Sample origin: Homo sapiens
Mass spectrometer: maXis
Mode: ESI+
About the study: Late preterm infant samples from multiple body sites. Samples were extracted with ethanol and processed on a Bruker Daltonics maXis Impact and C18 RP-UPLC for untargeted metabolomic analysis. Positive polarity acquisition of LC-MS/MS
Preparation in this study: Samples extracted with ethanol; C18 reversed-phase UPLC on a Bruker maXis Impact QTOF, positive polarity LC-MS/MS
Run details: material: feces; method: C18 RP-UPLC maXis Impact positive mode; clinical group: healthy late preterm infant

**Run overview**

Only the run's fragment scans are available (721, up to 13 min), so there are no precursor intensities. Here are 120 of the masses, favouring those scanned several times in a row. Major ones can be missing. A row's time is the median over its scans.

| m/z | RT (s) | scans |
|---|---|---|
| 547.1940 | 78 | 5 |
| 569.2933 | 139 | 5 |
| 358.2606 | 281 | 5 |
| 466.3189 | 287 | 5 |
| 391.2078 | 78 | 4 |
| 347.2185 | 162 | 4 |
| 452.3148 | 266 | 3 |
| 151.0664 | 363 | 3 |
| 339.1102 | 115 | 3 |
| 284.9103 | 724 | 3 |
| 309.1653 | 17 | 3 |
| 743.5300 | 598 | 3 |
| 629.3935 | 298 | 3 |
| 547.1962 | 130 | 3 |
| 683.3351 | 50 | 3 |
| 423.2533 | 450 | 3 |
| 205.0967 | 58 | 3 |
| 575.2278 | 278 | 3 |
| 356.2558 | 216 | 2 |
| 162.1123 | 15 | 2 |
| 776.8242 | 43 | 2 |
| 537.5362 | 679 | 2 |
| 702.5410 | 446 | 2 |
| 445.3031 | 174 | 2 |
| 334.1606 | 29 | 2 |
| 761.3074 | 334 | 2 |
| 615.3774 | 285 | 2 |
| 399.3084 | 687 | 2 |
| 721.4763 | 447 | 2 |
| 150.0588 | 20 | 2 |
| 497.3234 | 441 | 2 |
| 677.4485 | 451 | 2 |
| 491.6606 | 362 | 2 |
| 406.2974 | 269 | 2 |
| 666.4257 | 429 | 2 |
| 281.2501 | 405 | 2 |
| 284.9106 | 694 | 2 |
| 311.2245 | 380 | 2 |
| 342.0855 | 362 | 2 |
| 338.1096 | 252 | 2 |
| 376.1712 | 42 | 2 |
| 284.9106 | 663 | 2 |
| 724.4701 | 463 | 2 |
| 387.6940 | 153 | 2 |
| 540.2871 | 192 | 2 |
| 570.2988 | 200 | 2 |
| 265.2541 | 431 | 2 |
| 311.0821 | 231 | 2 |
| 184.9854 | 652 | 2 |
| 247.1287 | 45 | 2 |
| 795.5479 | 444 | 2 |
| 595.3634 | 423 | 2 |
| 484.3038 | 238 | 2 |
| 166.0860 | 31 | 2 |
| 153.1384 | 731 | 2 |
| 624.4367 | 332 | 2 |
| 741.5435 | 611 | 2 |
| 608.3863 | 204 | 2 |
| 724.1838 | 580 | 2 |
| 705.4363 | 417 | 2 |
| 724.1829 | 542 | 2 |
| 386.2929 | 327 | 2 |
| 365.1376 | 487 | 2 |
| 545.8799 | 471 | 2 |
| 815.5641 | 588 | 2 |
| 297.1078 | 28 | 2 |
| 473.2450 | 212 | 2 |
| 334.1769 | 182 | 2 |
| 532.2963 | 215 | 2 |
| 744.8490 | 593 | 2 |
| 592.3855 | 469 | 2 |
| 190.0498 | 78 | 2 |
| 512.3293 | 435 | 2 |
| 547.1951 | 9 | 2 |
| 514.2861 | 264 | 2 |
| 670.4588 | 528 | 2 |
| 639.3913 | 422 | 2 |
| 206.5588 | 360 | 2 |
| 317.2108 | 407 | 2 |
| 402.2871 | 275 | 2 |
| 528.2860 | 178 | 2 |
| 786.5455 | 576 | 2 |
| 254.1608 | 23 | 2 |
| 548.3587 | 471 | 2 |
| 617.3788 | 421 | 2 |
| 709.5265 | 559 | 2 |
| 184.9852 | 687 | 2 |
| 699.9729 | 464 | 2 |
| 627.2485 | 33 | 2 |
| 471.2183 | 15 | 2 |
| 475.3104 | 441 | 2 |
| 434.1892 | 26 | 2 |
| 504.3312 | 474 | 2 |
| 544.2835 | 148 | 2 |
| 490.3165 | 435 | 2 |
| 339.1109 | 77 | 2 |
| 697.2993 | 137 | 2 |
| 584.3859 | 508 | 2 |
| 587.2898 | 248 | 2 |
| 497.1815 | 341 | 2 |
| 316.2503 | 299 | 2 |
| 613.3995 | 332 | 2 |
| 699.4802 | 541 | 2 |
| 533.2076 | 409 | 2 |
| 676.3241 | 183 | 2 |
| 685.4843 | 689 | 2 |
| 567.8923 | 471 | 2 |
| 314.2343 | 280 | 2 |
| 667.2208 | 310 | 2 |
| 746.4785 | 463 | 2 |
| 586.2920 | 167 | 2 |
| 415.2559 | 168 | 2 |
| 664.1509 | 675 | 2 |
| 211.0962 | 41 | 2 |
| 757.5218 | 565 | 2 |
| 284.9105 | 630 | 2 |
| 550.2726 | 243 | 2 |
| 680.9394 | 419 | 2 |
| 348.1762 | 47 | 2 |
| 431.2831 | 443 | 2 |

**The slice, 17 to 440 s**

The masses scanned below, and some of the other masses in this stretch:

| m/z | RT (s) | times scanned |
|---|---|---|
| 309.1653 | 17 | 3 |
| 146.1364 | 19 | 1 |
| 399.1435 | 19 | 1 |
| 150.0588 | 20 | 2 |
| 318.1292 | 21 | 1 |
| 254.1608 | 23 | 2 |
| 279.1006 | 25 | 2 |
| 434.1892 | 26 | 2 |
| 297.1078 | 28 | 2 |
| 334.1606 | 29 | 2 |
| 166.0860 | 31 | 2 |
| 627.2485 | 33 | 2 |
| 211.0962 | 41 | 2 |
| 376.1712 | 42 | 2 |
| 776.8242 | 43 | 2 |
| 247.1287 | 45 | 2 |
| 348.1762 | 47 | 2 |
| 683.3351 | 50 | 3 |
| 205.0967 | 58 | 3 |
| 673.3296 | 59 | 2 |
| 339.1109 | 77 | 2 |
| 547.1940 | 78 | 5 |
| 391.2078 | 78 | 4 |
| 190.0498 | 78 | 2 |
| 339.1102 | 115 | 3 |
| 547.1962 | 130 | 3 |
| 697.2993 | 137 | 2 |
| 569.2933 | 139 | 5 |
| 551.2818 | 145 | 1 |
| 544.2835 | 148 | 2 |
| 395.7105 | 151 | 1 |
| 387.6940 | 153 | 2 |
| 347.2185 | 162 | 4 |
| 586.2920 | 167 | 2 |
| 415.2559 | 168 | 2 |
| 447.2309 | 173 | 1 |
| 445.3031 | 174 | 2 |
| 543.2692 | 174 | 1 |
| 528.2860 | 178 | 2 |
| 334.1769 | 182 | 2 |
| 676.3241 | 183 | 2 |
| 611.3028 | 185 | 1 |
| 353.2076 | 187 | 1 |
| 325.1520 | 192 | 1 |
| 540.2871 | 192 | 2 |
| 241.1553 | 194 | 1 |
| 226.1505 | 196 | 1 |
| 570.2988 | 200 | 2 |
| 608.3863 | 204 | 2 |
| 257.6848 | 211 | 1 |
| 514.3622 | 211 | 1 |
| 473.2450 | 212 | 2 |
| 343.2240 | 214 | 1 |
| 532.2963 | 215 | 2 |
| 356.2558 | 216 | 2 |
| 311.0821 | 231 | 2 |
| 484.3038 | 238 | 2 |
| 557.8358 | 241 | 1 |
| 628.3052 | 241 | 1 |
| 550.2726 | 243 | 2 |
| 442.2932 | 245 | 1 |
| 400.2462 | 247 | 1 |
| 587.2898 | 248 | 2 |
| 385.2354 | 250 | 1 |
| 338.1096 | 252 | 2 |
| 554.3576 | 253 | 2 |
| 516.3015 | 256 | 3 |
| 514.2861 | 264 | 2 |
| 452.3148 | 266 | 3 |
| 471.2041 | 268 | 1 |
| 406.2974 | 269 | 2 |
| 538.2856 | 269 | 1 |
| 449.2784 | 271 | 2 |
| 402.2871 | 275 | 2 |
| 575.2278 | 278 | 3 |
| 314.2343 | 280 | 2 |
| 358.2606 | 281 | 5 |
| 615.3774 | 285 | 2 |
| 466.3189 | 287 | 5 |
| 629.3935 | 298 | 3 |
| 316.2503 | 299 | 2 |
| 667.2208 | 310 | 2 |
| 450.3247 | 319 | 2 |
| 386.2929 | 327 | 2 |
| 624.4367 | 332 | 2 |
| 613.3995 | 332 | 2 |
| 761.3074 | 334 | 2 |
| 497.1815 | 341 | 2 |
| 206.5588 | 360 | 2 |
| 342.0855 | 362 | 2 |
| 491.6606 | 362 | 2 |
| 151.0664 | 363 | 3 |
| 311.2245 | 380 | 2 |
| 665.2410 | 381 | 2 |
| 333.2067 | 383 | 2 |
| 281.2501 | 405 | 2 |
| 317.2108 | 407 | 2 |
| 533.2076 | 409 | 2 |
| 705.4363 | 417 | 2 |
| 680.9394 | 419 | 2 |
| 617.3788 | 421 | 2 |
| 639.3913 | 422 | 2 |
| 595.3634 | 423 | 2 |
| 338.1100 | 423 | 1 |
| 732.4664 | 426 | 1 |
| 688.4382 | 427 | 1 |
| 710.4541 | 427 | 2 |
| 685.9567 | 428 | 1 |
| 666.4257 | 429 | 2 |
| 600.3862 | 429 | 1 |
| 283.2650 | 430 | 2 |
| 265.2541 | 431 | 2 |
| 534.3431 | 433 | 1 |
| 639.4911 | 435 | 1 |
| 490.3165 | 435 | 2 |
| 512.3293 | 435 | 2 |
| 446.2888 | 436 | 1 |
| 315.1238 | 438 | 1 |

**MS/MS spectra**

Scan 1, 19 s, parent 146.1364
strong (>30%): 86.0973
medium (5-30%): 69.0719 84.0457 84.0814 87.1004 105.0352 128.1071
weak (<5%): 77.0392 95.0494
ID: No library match. Formula: undetermined.

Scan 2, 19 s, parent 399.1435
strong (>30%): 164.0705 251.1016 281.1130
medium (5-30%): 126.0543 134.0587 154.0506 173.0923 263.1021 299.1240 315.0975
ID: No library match. Formula: undetermined.

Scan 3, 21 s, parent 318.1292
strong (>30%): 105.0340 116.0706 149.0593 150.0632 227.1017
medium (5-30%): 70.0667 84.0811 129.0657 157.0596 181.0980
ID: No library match. Formula: undetermined. Low-mass fragments fit 116.0706 C5H10NO2+, 84.0811 C5H10N+, 70.0667 C4H8N+.

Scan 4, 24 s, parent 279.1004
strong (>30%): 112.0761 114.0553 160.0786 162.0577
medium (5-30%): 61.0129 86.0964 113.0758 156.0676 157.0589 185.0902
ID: [M+H]+ of C10H18N2O5S; best candidate, uncertain: gamma-Glutamylmethionine, CSCCC(NC(=O)CCC(N)C(=O)O)C(=O)O. A better scan would help confirm this.
Candidates for C10H18N2O5S [M+H]+, with the chance of each:
53% gamma-Glutamylmethionine, CSCCC(NC(=O)CCC(N)C(=O)O)C(=O)O
47% not listed
Peaks:
86.0964 = C5H12N+ (loss of C5H7NO5S)
112.0761 = C6H10NO+ (loss of C4H9NO4S)
114.0553 = C5H8NO2+ (loss of C5H11NO3S)
156.0676 = C7H10NO3+ (loss of C3H9NO2S)
160.0786 = C7H14NOS+ (loss of C3H5NO4)
162.0577 = C6H12NO2S+ (loss of C4H7NO3)

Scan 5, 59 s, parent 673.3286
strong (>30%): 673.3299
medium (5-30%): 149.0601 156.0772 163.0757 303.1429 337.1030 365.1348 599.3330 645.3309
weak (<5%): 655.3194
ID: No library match. Formula: undetermined. Losses from the precursor: H2O to 655.3194, CO to 645.3309, C2H2O3 to 599.3330.

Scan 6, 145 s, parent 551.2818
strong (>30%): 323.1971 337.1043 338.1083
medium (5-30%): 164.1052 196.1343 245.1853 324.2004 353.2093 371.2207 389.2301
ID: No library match. Formula: undetermined. Losses from the precursor: C6H10O5 to 389.2301, C6H12O6 to 371.2207.

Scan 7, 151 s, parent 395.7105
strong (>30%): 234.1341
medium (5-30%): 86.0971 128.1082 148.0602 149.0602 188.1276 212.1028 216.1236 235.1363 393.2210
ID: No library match. Formula: undetermined. Low-mass fragments fit 86.0971 C5H12N+.

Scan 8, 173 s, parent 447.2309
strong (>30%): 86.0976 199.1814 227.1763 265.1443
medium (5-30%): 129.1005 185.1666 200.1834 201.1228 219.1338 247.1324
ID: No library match. Formula: undetermined. Low-mass fragments fit 86.0976 C5H12N+.

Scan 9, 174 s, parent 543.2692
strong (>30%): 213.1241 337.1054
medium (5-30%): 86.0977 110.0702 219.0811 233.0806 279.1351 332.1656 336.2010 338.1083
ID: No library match. Formula: undetermined. Low-mass fragments fit 86.0977 C5H12N+.

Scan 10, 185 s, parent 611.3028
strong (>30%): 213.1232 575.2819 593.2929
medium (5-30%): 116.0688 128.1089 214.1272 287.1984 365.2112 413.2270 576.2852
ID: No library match. Candidate ion formulas, none certain: C30H47N2O9S+ 0.09. Losses from the precursor: H2O to 593.2929, 2 H2O to 575.2819, C12H20O10 to 287.1984.

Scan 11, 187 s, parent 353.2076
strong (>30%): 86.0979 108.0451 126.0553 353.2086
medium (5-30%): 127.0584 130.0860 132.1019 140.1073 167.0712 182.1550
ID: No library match. Candidate ion formulas, none certain: C18H29N2O5+ 0.71. Top candidate: [M+H]+ of C18H28N2O5. If C18H29N2O5+: assigned product ions: 182.1550 C11H20NO+, 167.0712 C9H11O3+, 140.1073 C8H14NO+, 132.1019 C6H14NO2+, 130.0860 C6H12NO2+, 126.0553 C6H8NO2+, 108.0451 C6H6NO+, 86.0979 C5H12N+.

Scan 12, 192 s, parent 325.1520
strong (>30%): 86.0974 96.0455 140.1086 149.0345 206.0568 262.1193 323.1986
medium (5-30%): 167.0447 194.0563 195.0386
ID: Composition C14H21N4O5+; not identified further. A better scan would help confirm this.
Peaks:
86.0974 = C5H12N+
96.0455 = C5H6NO+
140.1086 = C8H14NO+ (loss of C6H7N3O4)
149.0345 = C7H5N2O2+ (loss of C7H16N2O3)
167.0447 = C7H7N2O3+ (loss of C7H14N2O2)
194.0563 = C8H8N3O3+ (loss of C6H13NO2)
195.0386 = C8H7N2O4+ (loss of C6H14N2O)
206.0568 = C9H8N3O3+ (loss of C5H13NO2)
262.1193 = C13H16N3O3+ (loss of CH5NO2)

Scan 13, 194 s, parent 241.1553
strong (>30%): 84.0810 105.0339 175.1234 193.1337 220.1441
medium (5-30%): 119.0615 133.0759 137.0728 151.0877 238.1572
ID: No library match. Formula: undetermined. Low-mass fragments fit 84.0810 C5H10N+.

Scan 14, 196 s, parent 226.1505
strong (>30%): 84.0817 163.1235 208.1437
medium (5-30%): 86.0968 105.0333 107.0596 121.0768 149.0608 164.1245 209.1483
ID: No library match. Formula: undetermined. Low-mass fragments fit 86.0968 C5H12N+.

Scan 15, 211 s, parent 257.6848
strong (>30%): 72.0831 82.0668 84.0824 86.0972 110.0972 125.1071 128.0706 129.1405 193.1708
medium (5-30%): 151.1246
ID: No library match. Formula: undetermined.

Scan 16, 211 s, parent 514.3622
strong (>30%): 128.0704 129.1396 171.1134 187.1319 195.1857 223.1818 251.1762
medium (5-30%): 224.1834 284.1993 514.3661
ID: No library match. Formula: undetermined. Low-mass fragments fit 129.1396 C7H17N2+.

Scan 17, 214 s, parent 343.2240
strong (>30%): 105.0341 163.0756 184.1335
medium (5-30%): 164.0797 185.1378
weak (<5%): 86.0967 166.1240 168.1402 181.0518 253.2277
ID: Best ion formula, uncertain: C17H31N2O5+. This ion alone may not settle the call.
Peaks:
105.0341 = C7H5O+
163.0756 = C10H11O2+
184.1335 = C10H18NO2+ (loss of C7H13NO3)

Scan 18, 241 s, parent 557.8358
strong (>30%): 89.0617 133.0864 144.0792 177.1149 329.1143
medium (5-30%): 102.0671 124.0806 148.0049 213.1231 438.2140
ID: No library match. Formula: undetermined. Low-mass fragments fit 89.0617 C4H9O2+.

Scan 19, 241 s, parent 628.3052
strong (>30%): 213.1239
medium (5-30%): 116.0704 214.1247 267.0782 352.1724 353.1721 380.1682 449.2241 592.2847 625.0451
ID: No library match. Formula: undetermined. Losses from the precursor: 2 H2O to 592.2847. Low-mass fragments fit 116.0704 C5H10NO2+.

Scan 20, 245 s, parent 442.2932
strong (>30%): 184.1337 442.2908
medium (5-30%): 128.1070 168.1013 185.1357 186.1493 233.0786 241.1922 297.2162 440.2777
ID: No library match. Candidate ion formulas, none certain: C22H40N3O6+ 0.15.

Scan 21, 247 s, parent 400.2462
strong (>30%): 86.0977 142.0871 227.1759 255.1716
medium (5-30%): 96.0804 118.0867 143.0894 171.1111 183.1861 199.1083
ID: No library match. Candidate ion formulas, none certain: C19H34N3O6+ 0.63. Top candidate: [M+H]+ of C19H33N3O6. If C19H34N3O6+: assigned ions: 255.1716 C13H23N2O3+, 227.1759 C12H23N2O2+, 199.1083 C9H15N2O3+, 183.1861 C11H23N2+, 142.0871 C7H12NO2+, 118.0867 C5H12NO2+, 96.0804 C6H10N+, 86.0977 C5H12N+.

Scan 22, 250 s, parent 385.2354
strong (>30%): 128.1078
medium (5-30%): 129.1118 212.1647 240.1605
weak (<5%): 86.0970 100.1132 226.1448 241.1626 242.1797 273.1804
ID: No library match. Candidate ion formulas, none certain: C19H33N2O6+ 0.32.

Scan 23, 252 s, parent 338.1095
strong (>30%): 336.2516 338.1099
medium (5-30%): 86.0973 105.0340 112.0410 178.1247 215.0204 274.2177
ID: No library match. Formula: undetermined. Low-mass fragments fit 112.0410 C5H6NO2+, 86.0973 C5H12N+.

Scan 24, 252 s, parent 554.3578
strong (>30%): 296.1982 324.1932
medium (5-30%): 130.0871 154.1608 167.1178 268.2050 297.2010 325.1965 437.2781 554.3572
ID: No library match. Formula: undetermined. Low-mass fragments fit 154.1608 C10H20N+.

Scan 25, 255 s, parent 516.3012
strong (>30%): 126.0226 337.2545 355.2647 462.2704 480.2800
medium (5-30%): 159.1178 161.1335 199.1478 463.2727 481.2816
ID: Likely formula C26H45NO7S ([M+H]+, ion C26H46NO7S+).
Peaks:
126.0226 = C2H8NO3S+
159.1178 = C12H15+
161.1335 = C12H17+
199.1478 = C15H19+
462.2704 = C26H40NO4S+ (loss of 3 H2O)
480.2800 = C26H42NO5S+ (loss of 2 H2O)

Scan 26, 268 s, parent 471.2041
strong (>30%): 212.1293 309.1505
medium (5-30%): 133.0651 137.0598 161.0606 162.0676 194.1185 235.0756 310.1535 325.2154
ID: Best ion formula, uncertain: C24H32NaO8+. A better scan would help confirm this.
Peaks:
133.0651 = C9H9O+
137.0598 = C8H9O2+
161.0606 = C10H9O2+

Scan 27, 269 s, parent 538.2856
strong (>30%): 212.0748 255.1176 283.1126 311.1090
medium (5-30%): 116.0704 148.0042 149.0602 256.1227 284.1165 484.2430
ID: Composition C26H45NNaO7S+; not identified further. A better scan would help confirm this.
Peaks:
116.0704 = C5H10NO2+
149.0602 = C9H9O2+
311.1090 = C13H20NaO7+

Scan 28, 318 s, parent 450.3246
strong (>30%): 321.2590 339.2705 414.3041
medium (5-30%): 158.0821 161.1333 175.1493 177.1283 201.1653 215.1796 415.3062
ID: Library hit: glycodeoxycholic acid; C26H43NO5; [M+H]+; CC(CCC(=O)NCC(=O)O)C1CCC2C3CCC4CC(O)CCC4(C)C3CC(O)C12C. Alternative with the same formula: Glycoursodeoxycholic acid (CC(CCC(=O)NCC(=O)O)C1CCC2C3C(O)CC4CC(O)CCC4(C)C3CCC12C).
Peaks:
158.0821 = C7H12NO3+
161.1333 = C12H17+
175.1493 = C13H19+
177.1283 = C12H17O+
201.1653 = C15H21+
215.1796 = C16H23+
321.2590 = C24H33+
339.2705 = C24H35O+
414.3041 = C26H40NO3+ (loss of 2 H2O)

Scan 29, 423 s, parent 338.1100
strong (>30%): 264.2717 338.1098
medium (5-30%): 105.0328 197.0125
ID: Best ion formula, uncertain: C18H18NaO5+. What was isolated is the M+1 isotope of that ion.

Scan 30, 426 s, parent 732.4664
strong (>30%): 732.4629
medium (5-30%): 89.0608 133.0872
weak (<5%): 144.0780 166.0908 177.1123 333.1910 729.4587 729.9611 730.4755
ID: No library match. Formula: undetermined. Low-mass fragments fit 89.0608 C4H9O2+.

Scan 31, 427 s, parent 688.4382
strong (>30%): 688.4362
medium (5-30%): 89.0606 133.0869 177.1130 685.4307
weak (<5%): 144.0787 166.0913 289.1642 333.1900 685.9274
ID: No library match. Formula: undetermined. Low-mass fragments fit 89.0606 C4H9O2+.

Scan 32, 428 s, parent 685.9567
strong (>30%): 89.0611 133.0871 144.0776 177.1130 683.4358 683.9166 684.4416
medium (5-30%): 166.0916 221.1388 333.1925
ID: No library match. Formula: undetermined. Low-mass fragments fit 89.0611 C4H9O2+.

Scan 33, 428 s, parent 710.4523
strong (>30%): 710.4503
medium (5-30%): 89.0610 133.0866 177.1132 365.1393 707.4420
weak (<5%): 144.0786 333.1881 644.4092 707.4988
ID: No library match. Formula: undetermined. Low-mass fragments fit 89.0610 C4H9O2+.

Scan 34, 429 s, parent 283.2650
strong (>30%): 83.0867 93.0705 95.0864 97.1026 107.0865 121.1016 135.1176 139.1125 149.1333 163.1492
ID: Composition C18H35O2+; not identified further. A better scan would help confirm this.
Peaks:
83.0867 = C6H11+
93.0705 = C7H9+
95.0864 = C7H11+ (loss of C11H24O2)
97.1026 = C7H13+ (loss of C11H22O2)
107.0865 = C8H11+
121.1016 = C9H13+
135.1176 = C10H15+
139.1125 = C9H15O+ (loss of C9H20O)
149.1333 = C11H17+

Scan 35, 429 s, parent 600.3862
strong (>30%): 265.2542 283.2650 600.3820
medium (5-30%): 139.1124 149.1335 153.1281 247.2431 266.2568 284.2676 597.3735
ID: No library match. Formula: undetermined. Low-mass fragments fit 149.1335 C11H17+.

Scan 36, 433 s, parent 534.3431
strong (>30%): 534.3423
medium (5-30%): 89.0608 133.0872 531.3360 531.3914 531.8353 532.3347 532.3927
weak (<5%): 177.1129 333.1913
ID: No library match. Formula: undetermined. Low-mass fragments fit 89.0608 C4H9O2+.

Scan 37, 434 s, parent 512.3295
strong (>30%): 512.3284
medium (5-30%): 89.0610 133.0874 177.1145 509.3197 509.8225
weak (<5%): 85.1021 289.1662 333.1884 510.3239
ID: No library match. Formula: undetermined. Low-mass fragments fit 89.0610 C4H9O2+, 85.1021 C6H13+.

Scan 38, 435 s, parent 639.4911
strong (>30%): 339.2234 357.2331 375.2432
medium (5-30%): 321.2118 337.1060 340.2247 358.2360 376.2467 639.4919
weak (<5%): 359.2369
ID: Best ion formula, uncertain: C36H67N2O7+. The call may need more than this one scan.

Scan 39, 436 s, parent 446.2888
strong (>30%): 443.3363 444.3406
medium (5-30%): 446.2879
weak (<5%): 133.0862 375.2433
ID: Best ion formula, uncertain: C24H41NNaO5+. This ion alone may not settle the call. Some main peaks are unassigned, so the spectrum may be mixed.

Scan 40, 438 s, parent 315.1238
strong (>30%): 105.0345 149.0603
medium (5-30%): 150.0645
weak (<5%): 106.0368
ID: [M+H]+ of C18H18O5; probably Diethylene glycol dibenzoate, O=C(OCCOCCOC(=O)c1ccccc1)c1ccccc1 or a near isomer.
Candidates for C18H18O5 [M+H]+, with the chance of each:
42% Diethylene glycol dibenzoate, O=C(OCCOCCOC(=O)c1ccccc1)c1ccccc1
58% not listed
Peaks:
105.0345 = C7H5O+
149.0603 = C9H9O2+ (loss of C9H10O3)

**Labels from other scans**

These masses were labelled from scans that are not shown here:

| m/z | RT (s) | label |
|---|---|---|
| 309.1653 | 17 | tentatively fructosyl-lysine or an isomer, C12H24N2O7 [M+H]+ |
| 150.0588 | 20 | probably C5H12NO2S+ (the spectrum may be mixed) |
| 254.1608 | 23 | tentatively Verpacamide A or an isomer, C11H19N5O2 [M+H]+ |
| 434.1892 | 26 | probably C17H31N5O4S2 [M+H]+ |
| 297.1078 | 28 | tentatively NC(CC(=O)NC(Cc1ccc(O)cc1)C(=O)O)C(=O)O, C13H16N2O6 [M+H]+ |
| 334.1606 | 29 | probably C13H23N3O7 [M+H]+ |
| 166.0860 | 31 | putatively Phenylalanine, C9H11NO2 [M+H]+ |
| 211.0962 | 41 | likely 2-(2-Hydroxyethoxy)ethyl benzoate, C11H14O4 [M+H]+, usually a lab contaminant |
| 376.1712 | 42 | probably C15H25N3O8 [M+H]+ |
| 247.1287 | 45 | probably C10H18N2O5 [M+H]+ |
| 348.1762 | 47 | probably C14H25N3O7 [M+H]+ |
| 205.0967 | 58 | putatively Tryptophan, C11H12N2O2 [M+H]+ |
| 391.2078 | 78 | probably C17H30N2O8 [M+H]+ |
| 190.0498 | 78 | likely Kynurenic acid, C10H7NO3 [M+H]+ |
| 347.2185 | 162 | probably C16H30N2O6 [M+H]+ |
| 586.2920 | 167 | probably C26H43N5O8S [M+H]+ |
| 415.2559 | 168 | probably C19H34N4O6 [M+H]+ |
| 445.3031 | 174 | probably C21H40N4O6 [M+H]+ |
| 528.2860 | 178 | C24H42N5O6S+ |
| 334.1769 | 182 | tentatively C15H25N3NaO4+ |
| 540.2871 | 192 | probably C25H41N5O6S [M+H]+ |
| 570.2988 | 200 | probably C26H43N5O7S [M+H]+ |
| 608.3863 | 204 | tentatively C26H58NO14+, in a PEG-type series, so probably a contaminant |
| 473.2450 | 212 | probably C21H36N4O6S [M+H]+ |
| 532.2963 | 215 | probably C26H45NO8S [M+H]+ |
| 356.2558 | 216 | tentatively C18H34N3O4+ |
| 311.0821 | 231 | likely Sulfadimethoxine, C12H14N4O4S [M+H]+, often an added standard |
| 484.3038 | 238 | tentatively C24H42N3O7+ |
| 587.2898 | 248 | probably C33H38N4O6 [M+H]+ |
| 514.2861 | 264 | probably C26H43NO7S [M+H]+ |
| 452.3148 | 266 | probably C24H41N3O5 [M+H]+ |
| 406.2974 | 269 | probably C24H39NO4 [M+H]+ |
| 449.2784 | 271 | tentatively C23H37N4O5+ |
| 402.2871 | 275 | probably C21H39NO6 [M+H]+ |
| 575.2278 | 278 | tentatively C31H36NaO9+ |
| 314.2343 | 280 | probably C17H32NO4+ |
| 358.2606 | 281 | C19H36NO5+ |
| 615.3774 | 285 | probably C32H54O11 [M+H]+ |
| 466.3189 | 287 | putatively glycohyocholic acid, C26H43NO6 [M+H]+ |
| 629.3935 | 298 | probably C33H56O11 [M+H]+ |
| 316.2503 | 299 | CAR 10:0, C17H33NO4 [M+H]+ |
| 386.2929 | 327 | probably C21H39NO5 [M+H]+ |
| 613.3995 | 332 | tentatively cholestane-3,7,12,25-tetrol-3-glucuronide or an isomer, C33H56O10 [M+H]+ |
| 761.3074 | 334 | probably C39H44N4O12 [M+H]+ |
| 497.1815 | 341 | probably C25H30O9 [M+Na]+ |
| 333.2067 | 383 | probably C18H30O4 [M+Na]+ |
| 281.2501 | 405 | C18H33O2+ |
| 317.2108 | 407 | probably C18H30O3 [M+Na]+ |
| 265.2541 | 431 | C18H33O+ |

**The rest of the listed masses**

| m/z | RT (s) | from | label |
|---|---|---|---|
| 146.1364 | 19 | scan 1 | unassigned |
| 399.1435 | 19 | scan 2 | unassigned |
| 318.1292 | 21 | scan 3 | unassigned |
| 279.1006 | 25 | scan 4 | tentatively gamma-Glutamylmethionine, C10H18N2O5S [M+H]+ |
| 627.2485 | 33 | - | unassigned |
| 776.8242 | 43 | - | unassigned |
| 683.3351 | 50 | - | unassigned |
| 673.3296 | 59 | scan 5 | unassigned |
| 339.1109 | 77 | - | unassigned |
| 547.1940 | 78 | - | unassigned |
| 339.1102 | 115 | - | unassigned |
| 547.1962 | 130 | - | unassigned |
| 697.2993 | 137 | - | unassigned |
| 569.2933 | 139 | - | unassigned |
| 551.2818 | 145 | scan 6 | unassigned |
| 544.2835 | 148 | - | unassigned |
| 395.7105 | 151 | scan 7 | unassigned |
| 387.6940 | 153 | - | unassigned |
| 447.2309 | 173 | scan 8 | unassigned |
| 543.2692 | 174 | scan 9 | unassigned |
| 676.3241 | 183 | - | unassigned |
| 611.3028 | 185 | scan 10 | unassigned |
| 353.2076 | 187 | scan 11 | unassigned |
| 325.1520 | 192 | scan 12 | probably C14H21N4O5+ |
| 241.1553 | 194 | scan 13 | unassigned |
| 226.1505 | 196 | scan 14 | unassigned |
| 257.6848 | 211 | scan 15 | unassigned |
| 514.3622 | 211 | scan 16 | unassigned |
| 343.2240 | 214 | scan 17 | tentatively C17H31N2O5+ |
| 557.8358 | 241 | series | likely an ethoxylated polymer, one of a series 44.026 Da apart in neutral mass |
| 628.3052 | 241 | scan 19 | unassigned |
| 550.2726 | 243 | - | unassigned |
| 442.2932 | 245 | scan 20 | unassigned |
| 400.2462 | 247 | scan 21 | unassigned |
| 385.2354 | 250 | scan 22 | unassigned |
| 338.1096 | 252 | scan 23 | unassigned |
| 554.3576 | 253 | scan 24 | unassigned |
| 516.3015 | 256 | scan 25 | probably C26H45NO7S [M+H]+ |
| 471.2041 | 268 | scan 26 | tentatively C24H32NaO8+ |
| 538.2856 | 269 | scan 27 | probably C26H45NNaO7S+ |
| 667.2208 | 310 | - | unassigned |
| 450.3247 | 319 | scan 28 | putatively glycodeoxycholic acid or an isomer, C26H43NO5 [M+H]+ |
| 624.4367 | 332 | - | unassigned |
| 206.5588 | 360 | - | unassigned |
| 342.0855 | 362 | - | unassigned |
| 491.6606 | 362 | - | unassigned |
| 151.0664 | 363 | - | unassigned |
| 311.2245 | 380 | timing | probably [M+H]+ of the molecule that gives 333.2067 (C18H30O4) |
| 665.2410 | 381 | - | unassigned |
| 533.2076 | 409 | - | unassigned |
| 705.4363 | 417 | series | likely an ethoxylated polymer, one of a series 44.026 Da apart in neutral mass |
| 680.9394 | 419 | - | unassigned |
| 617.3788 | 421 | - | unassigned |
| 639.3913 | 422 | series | likely an ethoxylated polymer, one of a series 44.026 Da apart in neutral mass |
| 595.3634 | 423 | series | likely an ethoxylated polymer, one of a series 44.026 Da apart in neutral mass |
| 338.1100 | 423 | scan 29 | perhaps an isotope peak of C18H18NaO5+ |
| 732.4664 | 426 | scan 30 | unassigned |
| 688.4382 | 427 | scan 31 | unassigned |
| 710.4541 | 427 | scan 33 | unassigned |
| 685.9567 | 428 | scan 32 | unassigned |
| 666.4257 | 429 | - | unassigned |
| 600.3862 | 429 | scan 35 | unassigned |
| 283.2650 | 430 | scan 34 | probably C18H35O2+ |
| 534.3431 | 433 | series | likely an ethoxylated polymer, one of a series 44.026 Da apart in neutral mass |
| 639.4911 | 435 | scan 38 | tentatively C36H67N2O7+ |
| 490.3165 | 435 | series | likely an ethoxylated polymer, one of a series 44.026 Da apart in neutral mass |
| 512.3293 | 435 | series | likely an ethoxylated polymer, one of a series 44.026 Da apart in neutral mass |
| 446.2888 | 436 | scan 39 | tentatively C24H41NNaO5+ (the spectrum may be mixed), in a PEG-type series, so probably a contaminant |
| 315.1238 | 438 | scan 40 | likely Diethylene glycol dibenzoate or an isomer, C18H18O5 [M+H]+, usually a lab contaminant |

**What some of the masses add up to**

- At 383 s, 2 masses probably come from one molecule, C18H30O4: 333.2067 [M+Na]+ and 311.2245 [M+H]+.